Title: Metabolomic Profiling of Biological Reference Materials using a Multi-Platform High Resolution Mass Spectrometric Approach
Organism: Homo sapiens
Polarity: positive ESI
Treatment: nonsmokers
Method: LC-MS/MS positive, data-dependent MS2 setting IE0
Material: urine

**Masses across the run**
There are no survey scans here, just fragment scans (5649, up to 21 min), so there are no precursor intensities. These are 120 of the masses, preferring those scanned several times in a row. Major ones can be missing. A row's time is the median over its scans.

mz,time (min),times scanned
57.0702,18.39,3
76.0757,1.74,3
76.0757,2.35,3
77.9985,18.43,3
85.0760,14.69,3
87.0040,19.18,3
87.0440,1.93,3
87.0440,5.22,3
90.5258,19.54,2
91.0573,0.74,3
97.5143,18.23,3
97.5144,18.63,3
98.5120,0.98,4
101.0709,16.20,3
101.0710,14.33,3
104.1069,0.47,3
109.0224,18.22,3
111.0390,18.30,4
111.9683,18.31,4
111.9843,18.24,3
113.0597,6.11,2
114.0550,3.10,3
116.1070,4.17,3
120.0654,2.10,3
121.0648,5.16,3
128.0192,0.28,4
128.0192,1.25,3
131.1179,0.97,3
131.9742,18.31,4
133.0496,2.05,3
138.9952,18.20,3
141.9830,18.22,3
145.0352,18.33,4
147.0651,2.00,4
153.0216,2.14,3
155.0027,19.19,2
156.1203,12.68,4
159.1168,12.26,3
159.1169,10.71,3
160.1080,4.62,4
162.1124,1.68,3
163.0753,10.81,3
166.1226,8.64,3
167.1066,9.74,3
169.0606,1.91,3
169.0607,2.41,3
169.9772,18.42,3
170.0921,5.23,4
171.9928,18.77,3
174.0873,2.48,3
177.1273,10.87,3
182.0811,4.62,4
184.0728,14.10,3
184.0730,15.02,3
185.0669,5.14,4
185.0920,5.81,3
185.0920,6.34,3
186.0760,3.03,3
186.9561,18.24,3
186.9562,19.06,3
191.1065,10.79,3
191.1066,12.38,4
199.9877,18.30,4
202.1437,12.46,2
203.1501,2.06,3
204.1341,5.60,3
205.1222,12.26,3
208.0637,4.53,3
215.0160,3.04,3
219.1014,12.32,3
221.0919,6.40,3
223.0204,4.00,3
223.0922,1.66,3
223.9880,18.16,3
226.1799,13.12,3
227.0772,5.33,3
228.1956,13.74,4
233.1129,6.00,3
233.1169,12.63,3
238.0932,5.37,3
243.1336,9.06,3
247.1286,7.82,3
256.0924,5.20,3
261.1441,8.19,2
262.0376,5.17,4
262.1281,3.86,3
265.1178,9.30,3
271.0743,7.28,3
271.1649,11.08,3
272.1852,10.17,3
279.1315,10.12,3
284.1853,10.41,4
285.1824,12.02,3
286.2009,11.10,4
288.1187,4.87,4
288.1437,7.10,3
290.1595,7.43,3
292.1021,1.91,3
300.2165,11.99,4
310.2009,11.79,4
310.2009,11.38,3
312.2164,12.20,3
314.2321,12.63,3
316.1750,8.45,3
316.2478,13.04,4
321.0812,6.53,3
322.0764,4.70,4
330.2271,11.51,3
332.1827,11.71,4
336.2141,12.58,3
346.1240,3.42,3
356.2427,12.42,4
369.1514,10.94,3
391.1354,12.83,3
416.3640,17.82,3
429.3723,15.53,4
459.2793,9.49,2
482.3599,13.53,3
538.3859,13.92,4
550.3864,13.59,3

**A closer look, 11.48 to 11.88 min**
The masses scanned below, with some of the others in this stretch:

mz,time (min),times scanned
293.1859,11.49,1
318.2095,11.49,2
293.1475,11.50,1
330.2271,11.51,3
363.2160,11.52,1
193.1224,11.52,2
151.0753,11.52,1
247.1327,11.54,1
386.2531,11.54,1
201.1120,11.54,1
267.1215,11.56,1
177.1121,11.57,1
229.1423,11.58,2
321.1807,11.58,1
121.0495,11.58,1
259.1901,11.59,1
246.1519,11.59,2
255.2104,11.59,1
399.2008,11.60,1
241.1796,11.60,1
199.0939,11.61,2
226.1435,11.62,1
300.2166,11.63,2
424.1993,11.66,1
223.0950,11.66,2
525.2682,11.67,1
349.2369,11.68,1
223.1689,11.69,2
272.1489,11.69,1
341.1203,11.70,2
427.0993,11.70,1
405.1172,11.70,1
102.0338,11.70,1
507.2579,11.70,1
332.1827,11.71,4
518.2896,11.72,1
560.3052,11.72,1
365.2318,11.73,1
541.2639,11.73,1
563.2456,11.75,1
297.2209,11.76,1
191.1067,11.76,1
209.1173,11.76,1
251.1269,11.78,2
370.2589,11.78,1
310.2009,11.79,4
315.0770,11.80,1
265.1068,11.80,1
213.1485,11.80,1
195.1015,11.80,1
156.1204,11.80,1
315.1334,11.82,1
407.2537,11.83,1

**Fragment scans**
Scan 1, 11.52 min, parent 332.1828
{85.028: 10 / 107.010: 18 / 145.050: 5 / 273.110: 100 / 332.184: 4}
Tentative composition C17H27NNaO4+. (p = 0.77). Class: Fatty Acyls.
Peak formulas, by exact mass:
332.184: C17H27NNaO4+ precursor
273.110: C14H18NaO4+ (C3H9N lost)
145.050: C6H9O4+
107.010: C4H4NaO2+
85.028: C4H5O2+

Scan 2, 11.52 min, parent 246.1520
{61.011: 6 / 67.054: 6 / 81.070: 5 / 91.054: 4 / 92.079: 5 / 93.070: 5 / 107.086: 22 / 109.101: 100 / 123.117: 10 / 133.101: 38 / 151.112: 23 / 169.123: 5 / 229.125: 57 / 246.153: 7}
Composition C12H24NO2S+; not identified further. (p = 0.97).
Peak formulas, by exact mass:
246.153: C12H24NO2S+ precursor
229.125: C12H21O2S+ (NH3 lost)
169.123: C10H17O2+ (C2H7NS lost)
151.112: C10H15O+
133.101: C10H13+
123.117: C9H15+
109.101: C8H13+
107.086: C8H11+
93.070: C7H9+
91.054: C7H7+
81.070: C6H9+
67.054: C5H7+
61.011: C2H5S+

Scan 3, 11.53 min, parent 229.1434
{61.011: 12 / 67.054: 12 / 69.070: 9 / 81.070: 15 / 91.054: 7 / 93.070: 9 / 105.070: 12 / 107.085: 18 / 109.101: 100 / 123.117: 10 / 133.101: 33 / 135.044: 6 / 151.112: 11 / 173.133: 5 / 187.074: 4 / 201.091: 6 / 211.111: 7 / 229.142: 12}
C12H21O4+; most likely C12H20O4 as [M+H]+. No structure assigned. (p = 0.80).
Peak formulas, by exact mass:
229.142: C12H21O4+ precursor
151.112: C10H15O+ (C2H6O3 lost)
133.101: C10H13+
123.117: C9H15+
109.101: C8H13+
107.085: C8H11+
105.070: C8H9+
93.070: C7H9+
91.054: C7H7+
81.070: C6H9+
69.070: C5H9+
67.054: C5H7+

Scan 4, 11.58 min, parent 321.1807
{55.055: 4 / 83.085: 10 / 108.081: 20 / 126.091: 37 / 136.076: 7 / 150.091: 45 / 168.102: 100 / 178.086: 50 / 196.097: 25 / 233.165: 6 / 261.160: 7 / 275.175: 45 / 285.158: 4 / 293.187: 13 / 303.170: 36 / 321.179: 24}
C17H25N2O4+; most likely C17H24N2O4 as [M+H]+. No structure assigned. (p = 0.92).
Peak formulas, by exact mass:
321.179: C17H25N2O4+ precursor
303.170: C17H23N2O3+ (H2O lost)
293.187: C16H25N2O3+ (CO lost)
275.175: C16H23N2O2+ (CH2O2 lost)
261.160: C15H21N2O2+ (C2H4O2 lost)
233.165: C14H21N2O+ (C3H4O3 lost)
196.097: C10H14NO3+
178.086: C10H12NO2+
168.102: C9H14NO2+
150.091: C9H12NO+
136.076: C8H10NO+
126.091: C7H12NO+
108.081: C7H10N+
83.085: C6H11+
55.055: C4H7+

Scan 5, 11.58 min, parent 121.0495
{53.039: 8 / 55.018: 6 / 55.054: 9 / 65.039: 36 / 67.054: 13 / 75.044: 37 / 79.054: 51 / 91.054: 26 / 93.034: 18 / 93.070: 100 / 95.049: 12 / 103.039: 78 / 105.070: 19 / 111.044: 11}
C4H9O4+; most likely C4H8O4 as [M+H]+. No structure assigned.

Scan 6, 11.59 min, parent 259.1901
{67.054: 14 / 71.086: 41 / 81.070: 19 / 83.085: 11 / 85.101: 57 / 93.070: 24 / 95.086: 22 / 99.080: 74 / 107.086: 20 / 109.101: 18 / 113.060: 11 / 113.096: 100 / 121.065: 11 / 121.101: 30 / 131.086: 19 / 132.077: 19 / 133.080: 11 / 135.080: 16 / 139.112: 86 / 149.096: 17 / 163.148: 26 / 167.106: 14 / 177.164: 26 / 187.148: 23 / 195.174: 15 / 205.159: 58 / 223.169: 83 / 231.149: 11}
A weak lead: FA 14:1;O2, C14H26O4, [M+H]+. (p = 0.51).
Peak formulas, by exact mass:
223.169: C14H23O2+ (2 H2O lost)
205.159: C14H21O+ (3 H2O lost)
195.174: C13H23O+ (CH2O2 + H2O lost)
187.148: C14H19+
177.164: C13H21+
163.148: C12H19+
139.112: C9H15O+
135.080: C9H11O+
131.086: C10H11+
121.101: C9H13+
121.065: C8H9O+
113.096: C7H13O+
113.060: C6H9O2+
109.101: C8H13+
107.086: C8H11+
99.080: C6H11O+
95.086: C7H11+
93.070: C7H9+
85.101: C6H13+
83.085: C6H11+
81.070: C6H9+
71.086: C5H11+
67.054: C5H7+

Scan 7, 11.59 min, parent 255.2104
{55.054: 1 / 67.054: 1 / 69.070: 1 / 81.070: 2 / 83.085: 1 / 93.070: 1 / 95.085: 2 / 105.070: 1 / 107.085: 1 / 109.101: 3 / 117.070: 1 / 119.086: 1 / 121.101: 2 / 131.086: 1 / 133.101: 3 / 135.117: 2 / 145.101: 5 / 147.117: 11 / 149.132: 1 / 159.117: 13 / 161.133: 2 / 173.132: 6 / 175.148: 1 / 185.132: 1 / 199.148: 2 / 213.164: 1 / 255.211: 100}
Composition C19H27+; not identified further. (p = 1.00). Class: Steroids and steroid derivatives.
Peak formulas, by exact mass:
255.211: C19H27+ precursor
213.164: C16H21+ (C3H6 lost)
199.148: C15H19+ (C4H8 lost)
185.132: C14H17+ (C5H10 lost)
175.148: C13H19+ (C6H8 lost)
173.132: C13H17+ (C6H10 lost)
161.133: C12H17+ (C7H10 lost)
159.117: C12H15+ (C7H12 lost)
149.132: C11H17+
147.117: C11H15+
145.101: C11H13+
135.117: C10H15+
133.101: C10H13+
131.086: C10H11+
121.101: C9H13+
119.086: C9H11+
117.070: C9H9+
109.101: C8H13+
107.085: C8H11+
105.070: C8H9+
95.085: C7H11+
93.070: C7H9+
83.085: C6H11+
81.070: C6H9+
69.070: C5H9+
67.054: C5H7+
55.054: C4H7+

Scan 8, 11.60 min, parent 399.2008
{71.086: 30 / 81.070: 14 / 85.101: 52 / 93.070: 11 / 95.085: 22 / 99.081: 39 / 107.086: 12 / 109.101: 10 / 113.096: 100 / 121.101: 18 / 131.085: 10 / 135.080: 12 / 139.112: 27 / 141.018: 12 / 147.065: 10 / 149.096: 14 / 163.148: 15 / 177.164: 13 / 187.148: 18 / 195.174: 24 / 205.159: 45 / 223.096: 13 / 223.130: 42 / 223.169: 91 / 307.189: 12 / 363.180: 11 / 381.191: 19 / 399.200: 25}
Composition C20H31O8+; not identified further. (p = 0.93).
Peak formulas, by exact mass:
399.200: C20H31O8+ precursor
381.191: C20H29O7+ (H2O lost)
363.180: C20H27O6+ (2 H2O lost)
223.169: C14H23O2+
223.096: C12H15O4+
205.159: C14H21O+
195.174: C13H23O+
187.148: C14H19+
177.164: C13H21+
163.148: C12H19+
149.096: C10H13O+
147.065: C6H11O4+
141.018: C6H5O4+
139.112: C9H15O+
135.080: C9H11O+
131.085: C10H11+
121.101: C9H13+
113.096: C7H13O+
109.101: C8H13+
107.086: C8H11+
99.081: C6H11O+
95.085: C7H11+
93.070: C7H9+
85.101: C6H13+
81.070: C6H9+
71.086: C5H11+

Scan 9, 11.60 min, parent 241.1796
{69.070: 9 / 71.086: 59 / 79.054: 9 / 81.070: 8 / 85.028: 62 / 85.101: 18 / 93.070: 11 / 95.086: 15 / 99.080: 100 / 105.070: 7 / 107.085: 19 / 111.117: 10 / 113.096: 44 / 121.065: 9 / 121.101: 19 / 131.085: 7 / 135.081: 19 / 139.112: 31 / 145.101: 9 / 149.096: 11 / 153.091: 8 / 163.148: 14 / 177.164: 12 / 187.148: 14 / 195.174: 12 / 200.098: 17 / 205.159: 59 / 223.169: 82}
Comes out with scan 6, and together they fit one molecule, C14H26O4, as [M+H]+ there and [M+H-H2O]+ here. So this ion is probably C14H25O3+.
Peak formulas, by exact mass:
223.169: C14H23O2+ (H2O lost)
205.159: C14H21O+ (2 H2O lost)
195.174: C13H23O+ (CH2O2 lost)
187.148: C14H19+ (3 H2O lost)
177.164: C13H21+ (CH2O2 + H2O lost)
163.148: C12H19+ (C2H6O3 lost)
153.091: C9H13O2+ (C5H12O lost)
145.101: C11H13+
139.112: C9H15O+
131.085: C10H11+
121.101: C9H13+
121.065: C8H9O+
113.096: C7H13O+
111.117: C8H15+
107.085: C8H11+
105.070: C8H9+
99.080: C6H11O+
95.086: C7H11+
93.070: C7H9+
85.101: C6H13+
85.028: C4H5O2+
81.070: C6H9+
79.054: C6H7+
71.086: C5H11+
69.070: C5H9+

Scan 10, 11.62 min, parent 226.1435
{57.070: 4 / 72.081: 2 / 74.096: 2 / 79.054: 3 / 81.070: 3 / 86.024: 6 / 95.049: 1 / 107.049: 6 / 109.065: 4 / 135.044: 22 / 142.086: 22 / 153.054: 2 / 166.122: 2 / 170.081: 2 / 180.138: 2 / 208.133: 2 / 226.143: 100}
Composition C12H20NO3+; not identified further. (p = 0.99).
Peak formulas, by exact mass:
226.143: C12H20NO3+ precursor
208.133: C12H18NO2+ (H2O lost)
180.138: C11H18NO+ (CH2O2 lost)
170.081: C8H12NO3+ (C4H8 lost)
166.122: C10H16NO+ (C2H4O2 lost)
153.054: C8H9O3+ (C4H11N lost)
142.086: C7H12NO2+ (C5H8O lost)
109.065: C7H9O+
107.049: C7H7O+
95.049: C6H7O+
86.024: C3H4NO2+
81.070: C6H9+
79.054: C6H7+
74.096: C4H12N+
72.081: C4H10N+
57.070: C4H9+

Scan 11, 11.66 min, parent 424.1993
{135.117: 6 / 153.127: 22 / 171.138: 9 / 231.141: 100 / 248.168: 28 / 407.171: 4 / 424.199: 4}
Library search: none. Formula candidates: C18H34NO8S+, score 0.72. If right, neutral C18H30O8S, [M+NH4]+. Assuming C18H34NO8S+: assigned product ions: 248.168 C12H26NO2S+, 231.141 C12H23O2S+, 171.138 C10H19O2+, 153.127 C10H17O+, 135.117 C10H15+. Losses from the precursor: C6H8O6 to 248.168.

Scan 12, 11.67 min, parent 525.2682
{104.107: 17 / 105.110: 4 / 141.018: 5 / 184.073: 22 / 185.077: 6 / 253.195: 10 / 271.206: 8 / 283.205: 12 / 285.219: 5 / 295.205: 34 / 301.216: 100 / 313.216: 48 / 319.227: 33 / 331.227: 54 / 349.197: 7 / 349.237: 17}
Tentative composition C27H41O10+. (p = 0.59).
Peak formulas, by exact mass:
349.237: C21H33O4+
331.227: C21H31O3+
319.227: C20H31O3+
313.216: C21H29O2+
301.216: C20H29O2+
295.205: C21H27O+
283.205: C20H27O+
271.206: C19H27O+
253.195: C19H25+
141.018: C6H5O4+
Possible structures for C27H40O10 [M+H]+ (probability):
CC12CC(=O)C3C(CCC4CC(O)CCC43C)C1CCC2C(=O)COC1OC(C(=O)O)C(O)C(O)C1O: 10%
other: 90%

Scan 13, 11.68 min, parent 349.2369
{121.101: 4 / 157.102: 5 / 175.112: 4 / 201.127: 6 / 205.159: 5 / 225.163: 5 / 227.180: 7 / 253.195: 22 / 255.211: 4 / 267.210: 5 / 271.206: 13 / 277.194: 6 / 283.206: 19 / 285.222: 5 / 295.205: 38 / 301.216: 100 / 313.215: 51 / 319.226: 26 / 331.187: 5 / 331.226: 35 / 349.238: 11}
Composition C21H33O4+; not identified further. (p = 1.00).
Peak formulas, by exact mass:
349.238: C21H33O4+ precursor
331.226: C21H31O3+ (H2O lost)
319.226: C20H31O3+ (CH2O lost)
313.215: C21H29O2+ (2 H2O lost)
301.216: C20H29O2+ (CH4O2 lost)
295.205: C21H27O+ (3 H2O lost)
285.222: C20H29O+ (CH2O2 + H2O lost)
283.206: C20H27O+
277.194: C21H25+
271.206: C19H27O+ (C2H6O3 lost)
267.210: C20H27+
255.211: C19H27+ (C2H6O4 lost)
253.195: C19H25+
227.180: C17H23+
205.159: C14H21O+
201.127: C14H17O+
175.112: C12H15O+
157.102: C12H13+
121.101: C9H13+

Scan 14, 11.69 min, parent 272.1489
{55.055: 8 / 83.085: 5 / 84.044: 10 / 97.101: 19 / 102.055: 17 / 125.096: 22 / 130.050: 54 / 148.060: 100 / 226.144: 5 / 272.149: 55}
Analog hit: 3-hydroxylauroyl glutamic acid | CCCCCCCCCC(O)CC(=O)NC(CCC(=O)O)C(=O)O | [M+H-H2O]+ | delta -56.0626 | -C4H8. That gives C13H22NO5+. The scaffold is a hypothesis.
Peak formulas, by exact mass:
272.149: C13H22NO5+ precursor
226.144: C12H20NO3+ (CH2O2 lost)
148.060: C5H10NO4+
130.050: C5H8NO3+
125.096: C8H13O+
102.055: C4H8NO2+
97.101: C7H13+
84.044: C4H6NO+
83.085: C6H11+
55.055: C4H7+

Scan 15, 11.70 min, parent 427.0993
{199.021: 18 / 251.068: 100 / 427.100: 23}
[M+Na]+ of C20H20O9; a weak lead is Resveratrol-3-O-glucuronide, O=C(O)C1OC(Oc2cc(O)cc(C=Cc3ccc(O)cc3)c2)C(O)C(O)C1O or something close to it. (p = 0.52).
Peak formulas, by exact mass:
427.100: C20H20NaO9+ precursor
251.068: C14H12NaO3+
199.021: C6H8NaO6+

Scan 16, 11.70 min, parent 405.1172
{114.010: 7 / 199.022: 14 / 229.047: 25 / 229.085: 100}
Appears at about the same time as scan 15, and together they fit one molecule, C20H20O9, as [M+Na]+ there and [M+H]+ here. The ion is then C20H21O9+.
Peak formulas, by exact mass:
229.085: C14H13O3+

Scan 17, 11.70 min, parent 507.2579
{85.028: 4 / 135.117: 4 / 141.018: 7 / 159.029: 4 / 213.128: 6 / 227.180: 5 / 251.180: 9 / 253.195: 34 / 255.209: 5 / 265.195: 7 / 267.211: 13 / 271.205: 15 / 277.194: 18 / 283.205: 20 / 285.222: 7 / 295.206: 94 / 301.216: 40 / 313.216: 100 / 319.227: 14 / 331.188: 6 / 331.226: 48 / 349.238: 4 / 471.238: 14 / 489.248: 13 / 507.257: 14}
Composition C27H39O9+; not identified further. (p = 0.92). Class: Steroids and steroid derivatives.
Peak formulas, by exact mass:
507.257: C27H39O9+ precursor
489.248: C27H37O8+ (H2O lost)
471.238: C27H35O7+ (2 H2O lost)
349.238: C21H33O4+
331.226: C21H31O3+
319.227: C20H31O3+
313.216: C21H29O2+
301.216: C20H29O2+
295.206: C21H27O+
285.222: C20H29O+
283.205: C20H27O+
277.194: C21H25+
271.205: C19H27O+
267.211: C20H27+
265.195: C20H25+
253.195: C19H25+
251.180: C19H23+
227.180: C17H23+
213.128: C15H17O+
159.029: C6H7O5+
141.018: C6H5O4+
135.117: C10H15+
85.028: C4H5O2+

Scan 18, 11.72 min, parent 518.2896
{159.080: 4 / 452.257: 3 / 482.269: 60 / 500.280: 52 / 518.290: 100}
Tentative composition C32H40NO5+. (p = 0.55).
Peak formulas, by exact mass:
518.290: C32H40NO5+ precursor
500.280: C32H38NO4+ (H2O lost)
482.269: C32H36NO3+ (2 H2O lost)
452.257: C31H34NO2+
159.080: C11H11O+

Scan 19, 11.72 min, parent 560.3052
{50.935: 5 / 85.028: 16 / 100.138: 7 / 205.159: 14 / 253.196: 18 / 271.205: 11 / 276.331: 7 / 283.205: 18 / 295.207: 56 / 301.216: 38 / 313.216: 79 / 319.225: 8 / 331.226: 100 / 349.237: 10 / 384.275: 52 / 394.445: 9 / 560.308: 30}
Composition C27H46NO11+; not identified further. (p = 0.94). Class: Steroids and steroid derivatives.
Peak formulas, by exact mass:
560.308: C27H46NO11+ precursor
384.275: C21H38NO5+
349.237: C21H33O4+
331.226: C21H31O3+
301.216: C20H29O2+
283.205: C20H27O+
271.205: C19H27O+
253.196: C19H25+
205.159: C14H21O+
85.028: C4H5O2+

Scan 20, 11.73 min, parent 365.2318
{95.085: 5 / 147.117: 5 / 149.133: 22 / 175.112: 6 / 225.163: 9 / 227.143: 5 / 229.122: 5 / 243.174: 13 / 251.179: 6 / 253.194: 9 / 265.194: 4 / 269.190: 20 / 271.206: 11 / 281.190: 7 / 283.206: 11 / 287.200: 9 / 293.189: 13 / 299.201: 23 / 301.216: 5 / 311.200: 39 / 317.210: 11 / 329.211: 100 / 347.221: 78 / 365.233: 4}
Composition C21H33O5+; not identified further. (p = 1.00). Class: Steroids and steroid derivatives.
Peak formulas, by exact mass:
365.233: C21H33O5+ precursor
347.221: C21H31O4+ (H2O lost)
329.211: C21H29O3+ (2 H2O lost)
311.200: C21H27O2+ (3 H2O lost)
301.216: C20H29O2+ (CH2O2 + H2O lost)
299.201: C20H27O2+
293.189: C21H25O+
287.200: C19H27O2+ (C2H6O3 lost)
283.206: C20H27O+
281.190: C20H25O+
271.206: C19H27O+ (C2H6O4 lost)
269.190: C19H25O+
265.194: C20H25+
253.194: C19H25+
251.179: C19H23+
243.174: C17H23O+
175.112: C12H15O+
149.133: C11H17+
147.117: C11H15+
95.085: C7H11+

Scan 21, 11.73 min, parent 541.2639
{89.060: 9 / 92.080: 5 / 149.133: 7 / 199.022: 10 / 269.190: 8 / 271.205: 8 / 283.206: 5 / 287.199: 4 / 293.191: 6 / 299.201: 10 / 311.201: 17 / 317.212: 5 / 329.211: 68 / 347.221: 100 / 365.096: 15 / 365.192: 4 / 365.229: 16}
C27H41O11+; most likely C27H40O11 as [M+H]+. No structure assigned. (p = 0.94). Class: Steroids and steroid derivatives.
Peak formulas, by exact mass:
347.221: C21H31O4+
329.211: C21H29O3+
317.212: C20H29O3+
311.201: C21H27O2+
299.201: C20H27O2+
293.191: C21H25O+
283.206: C20H27O+
271.205: C19H27O+
269.190: C19H25O+
149.133: C11H17+
89.060: C4H9O2+
Possible structures for C27H40O11 [M+H]+ (probability):
CC12CCC(OC3OC(C(=O)O)C(O)C(O)C3O)CC1CCC1C2C(=O)CC2(C)C1CCC2(O)C(=O)CO: 44%
CC12CCC(O)CC1CCC1C2C(=O)CC2(C)C1CCC2(O)C(=O)COC1OC(C(=O)O)C(O)C(O)C1O: 16%
other: 40%

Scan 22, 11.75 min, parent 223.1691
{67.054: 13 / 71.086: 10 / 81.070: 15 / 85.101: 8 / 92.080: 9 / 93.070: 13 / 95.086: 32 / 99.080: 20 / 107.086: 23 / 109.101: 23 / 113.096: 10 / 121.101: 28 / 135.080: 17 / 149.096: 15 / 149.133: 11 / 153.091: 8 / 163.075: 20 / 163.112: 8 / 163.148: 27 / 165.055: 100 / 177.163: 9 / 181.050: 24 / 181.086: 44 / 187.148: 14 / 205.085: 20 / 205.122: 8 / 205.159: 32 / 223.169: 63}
Composition C14H23O2+; not identified further. (p = 0.99).
Peak formulas, by exact mass:
223.169: C14H23O2+ precursor
205.159: C14H21O+ (H2O lost)
187.148: C14H19+ (2 H2O lost)
177.163: C13H21+ (CH2O2 lost)
163.148: C12H19+ (C2H4O2 lost)
163.112: C11H15O+ (C3H8O lost)
153.091: C9H13O2+ (C5H10 lost)
149.133: C11H17+ (C3H6O2 lost)
149.096: C10H13O+ (C4H10O lost)
135.080: C9H11O+ (C5H12O lost)
121.101: C9H13+
113.096: C7H13O+
109.101: C8H13+
107.086: C8H11+
99.080: C6H11O+
95.086: C7H11+
93.070: C7H9+
85.101: C6H13+
81.070: C6H9+
71.086: C5H11+
67.054: C5H7+

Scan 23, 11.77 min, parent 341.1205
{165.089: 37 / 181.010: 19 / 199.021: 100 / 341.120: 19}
Composition C14H22NaO8+; not identified further. (p = 0.98).
Peak formulas, by exact mass:
341.120: C14H22NaO8+ precursor
199.021: C6H8NaO6+
181.010: C6H6NaO5+
165.089: C8H14NaO2+

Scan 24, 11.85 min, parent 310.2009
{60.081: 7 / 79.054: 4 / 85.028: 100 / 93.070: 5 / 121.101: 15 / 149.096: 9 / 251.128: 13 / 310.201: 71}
acylcarnitine; CAR 10:3; C17H27NO4; [M+H]+. The chain is known only by its carbons and double bonds.
Peak formulas, by exact mass:
310.201: C17H28NO4+ precursor
251.128: C14H19O4+ (C3H9N lost)
149.096: C10H13O+
121.101: C9H13+
93.070: C7H9+
85.028: C4H5O2+
79.054: C6H7+
60.081: C3H10N+

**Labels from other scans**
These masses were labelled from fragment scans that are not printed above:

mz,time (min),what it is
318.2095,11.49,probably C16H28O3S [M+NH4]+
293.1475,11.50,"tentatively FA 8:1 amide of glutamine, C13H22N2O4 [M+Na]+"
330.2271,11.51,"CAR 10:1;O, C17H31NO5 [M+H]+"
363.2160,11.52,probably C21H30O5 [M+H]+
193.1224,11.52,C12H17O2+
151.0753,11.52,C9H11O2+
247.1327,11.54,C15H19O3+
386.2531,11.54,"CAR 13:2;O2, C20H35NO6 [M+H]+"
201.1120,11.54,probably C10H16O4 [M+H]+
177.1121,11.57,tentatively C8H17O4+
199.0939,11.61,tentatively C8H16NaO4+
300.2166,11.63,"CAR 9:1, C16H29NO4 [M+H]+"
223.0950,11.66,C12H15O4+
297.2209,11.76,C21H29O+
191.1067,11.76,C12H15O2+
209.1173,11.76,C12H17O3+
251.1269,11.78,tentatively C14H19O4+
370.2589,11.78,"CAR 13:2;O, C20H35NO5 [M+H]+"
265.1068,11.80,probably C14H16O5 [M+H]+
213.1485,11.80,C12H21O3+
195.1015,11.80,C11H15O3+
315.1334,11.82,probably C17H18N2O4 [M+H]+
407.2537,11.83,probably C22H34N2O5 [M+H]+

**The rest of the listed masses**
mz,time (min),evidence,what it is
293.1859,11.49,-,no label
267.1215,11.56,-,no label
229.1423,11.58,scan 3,probably C12H20O4 [M+H]+
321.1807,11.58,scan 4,probably C17H24N2O4 [M+H]+
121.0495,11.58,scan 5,probably C4H8O4 [M+H]+
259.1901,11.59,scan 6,"tentatively FA 14:1;O2, C14H26O4 [M+H]+"
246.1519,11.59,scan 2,C12H24NO2S+
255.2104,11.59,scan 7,C19H27+
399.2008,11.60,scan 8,C20H31O8+
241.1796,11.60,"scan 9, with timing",probably [M+H-H2O]+ of the molecule that gives 259.1901 (tentatively FA 14:1;O2)
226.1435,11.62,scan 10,C12H20NO3+
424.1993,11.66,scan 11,no label
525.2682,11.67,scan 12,tentatively C27H41O10+
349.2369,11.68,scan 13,C21H33O4+
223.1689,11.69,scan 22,C14H23O2+
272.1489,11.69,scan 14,C13H22NO5+
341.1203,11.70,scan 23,C14H22NaO8+
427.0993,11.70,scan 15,"tentatively Resveratrol-3-O-glucuronide or an isomer, C20H20O9 [M+Na]+"
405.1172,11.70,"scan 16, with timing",probably [M+H]+ of the molecule that gives 427.0993 (tentatively Resveratrol-3-O-glucuronide or an isomer)
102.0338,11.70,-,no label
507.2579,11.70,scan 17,C27H39O9+
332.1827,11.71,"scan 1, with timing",probably [M+Na]+ of the molecule that gives 310.2009 (CAR 10:3)
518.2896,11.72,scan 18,tentatively C32H40NO5+
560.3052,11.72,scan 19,C27H46NO11+
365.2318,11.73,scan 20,C21H33O5+
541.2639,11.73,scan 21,probably C27H40O11 [M+H]+
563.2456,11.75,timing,probably [M+Na]+ of the molecule that gives 541.2639 (C27H40O11)
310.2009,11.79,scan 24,"CAR 10:3, C17H27NO4 [M+H]+"
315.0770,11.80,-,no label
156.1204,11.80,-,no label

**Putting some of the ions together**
- At 11.59 min, 2 masses probably come from one molecule, tentatively FA 14:1;O2 (C14H26O4): 259.1901 [M+H]+ and 241.1796 [M+H-H2O]+.
- At 11.70 min, 2 masses probably come from one molecule, tentatively Resveratrol-3-O-glucuronide or an isomer (C20H20O9): 427.0993 [M+Na]+ and 405.1172 [M+H]+.
- At 11.73 min, 2 masses probably come from one molecule, C27H40O11: 541.2639 [M+H]+ and 563.2456 [M+Na]+.
- At 11.79 min, 2 masses probably come from one molecule, CAR 10:3 (C17H27NO4): 310.2009 [M+H]+ and 332.1827 [M+Na]+.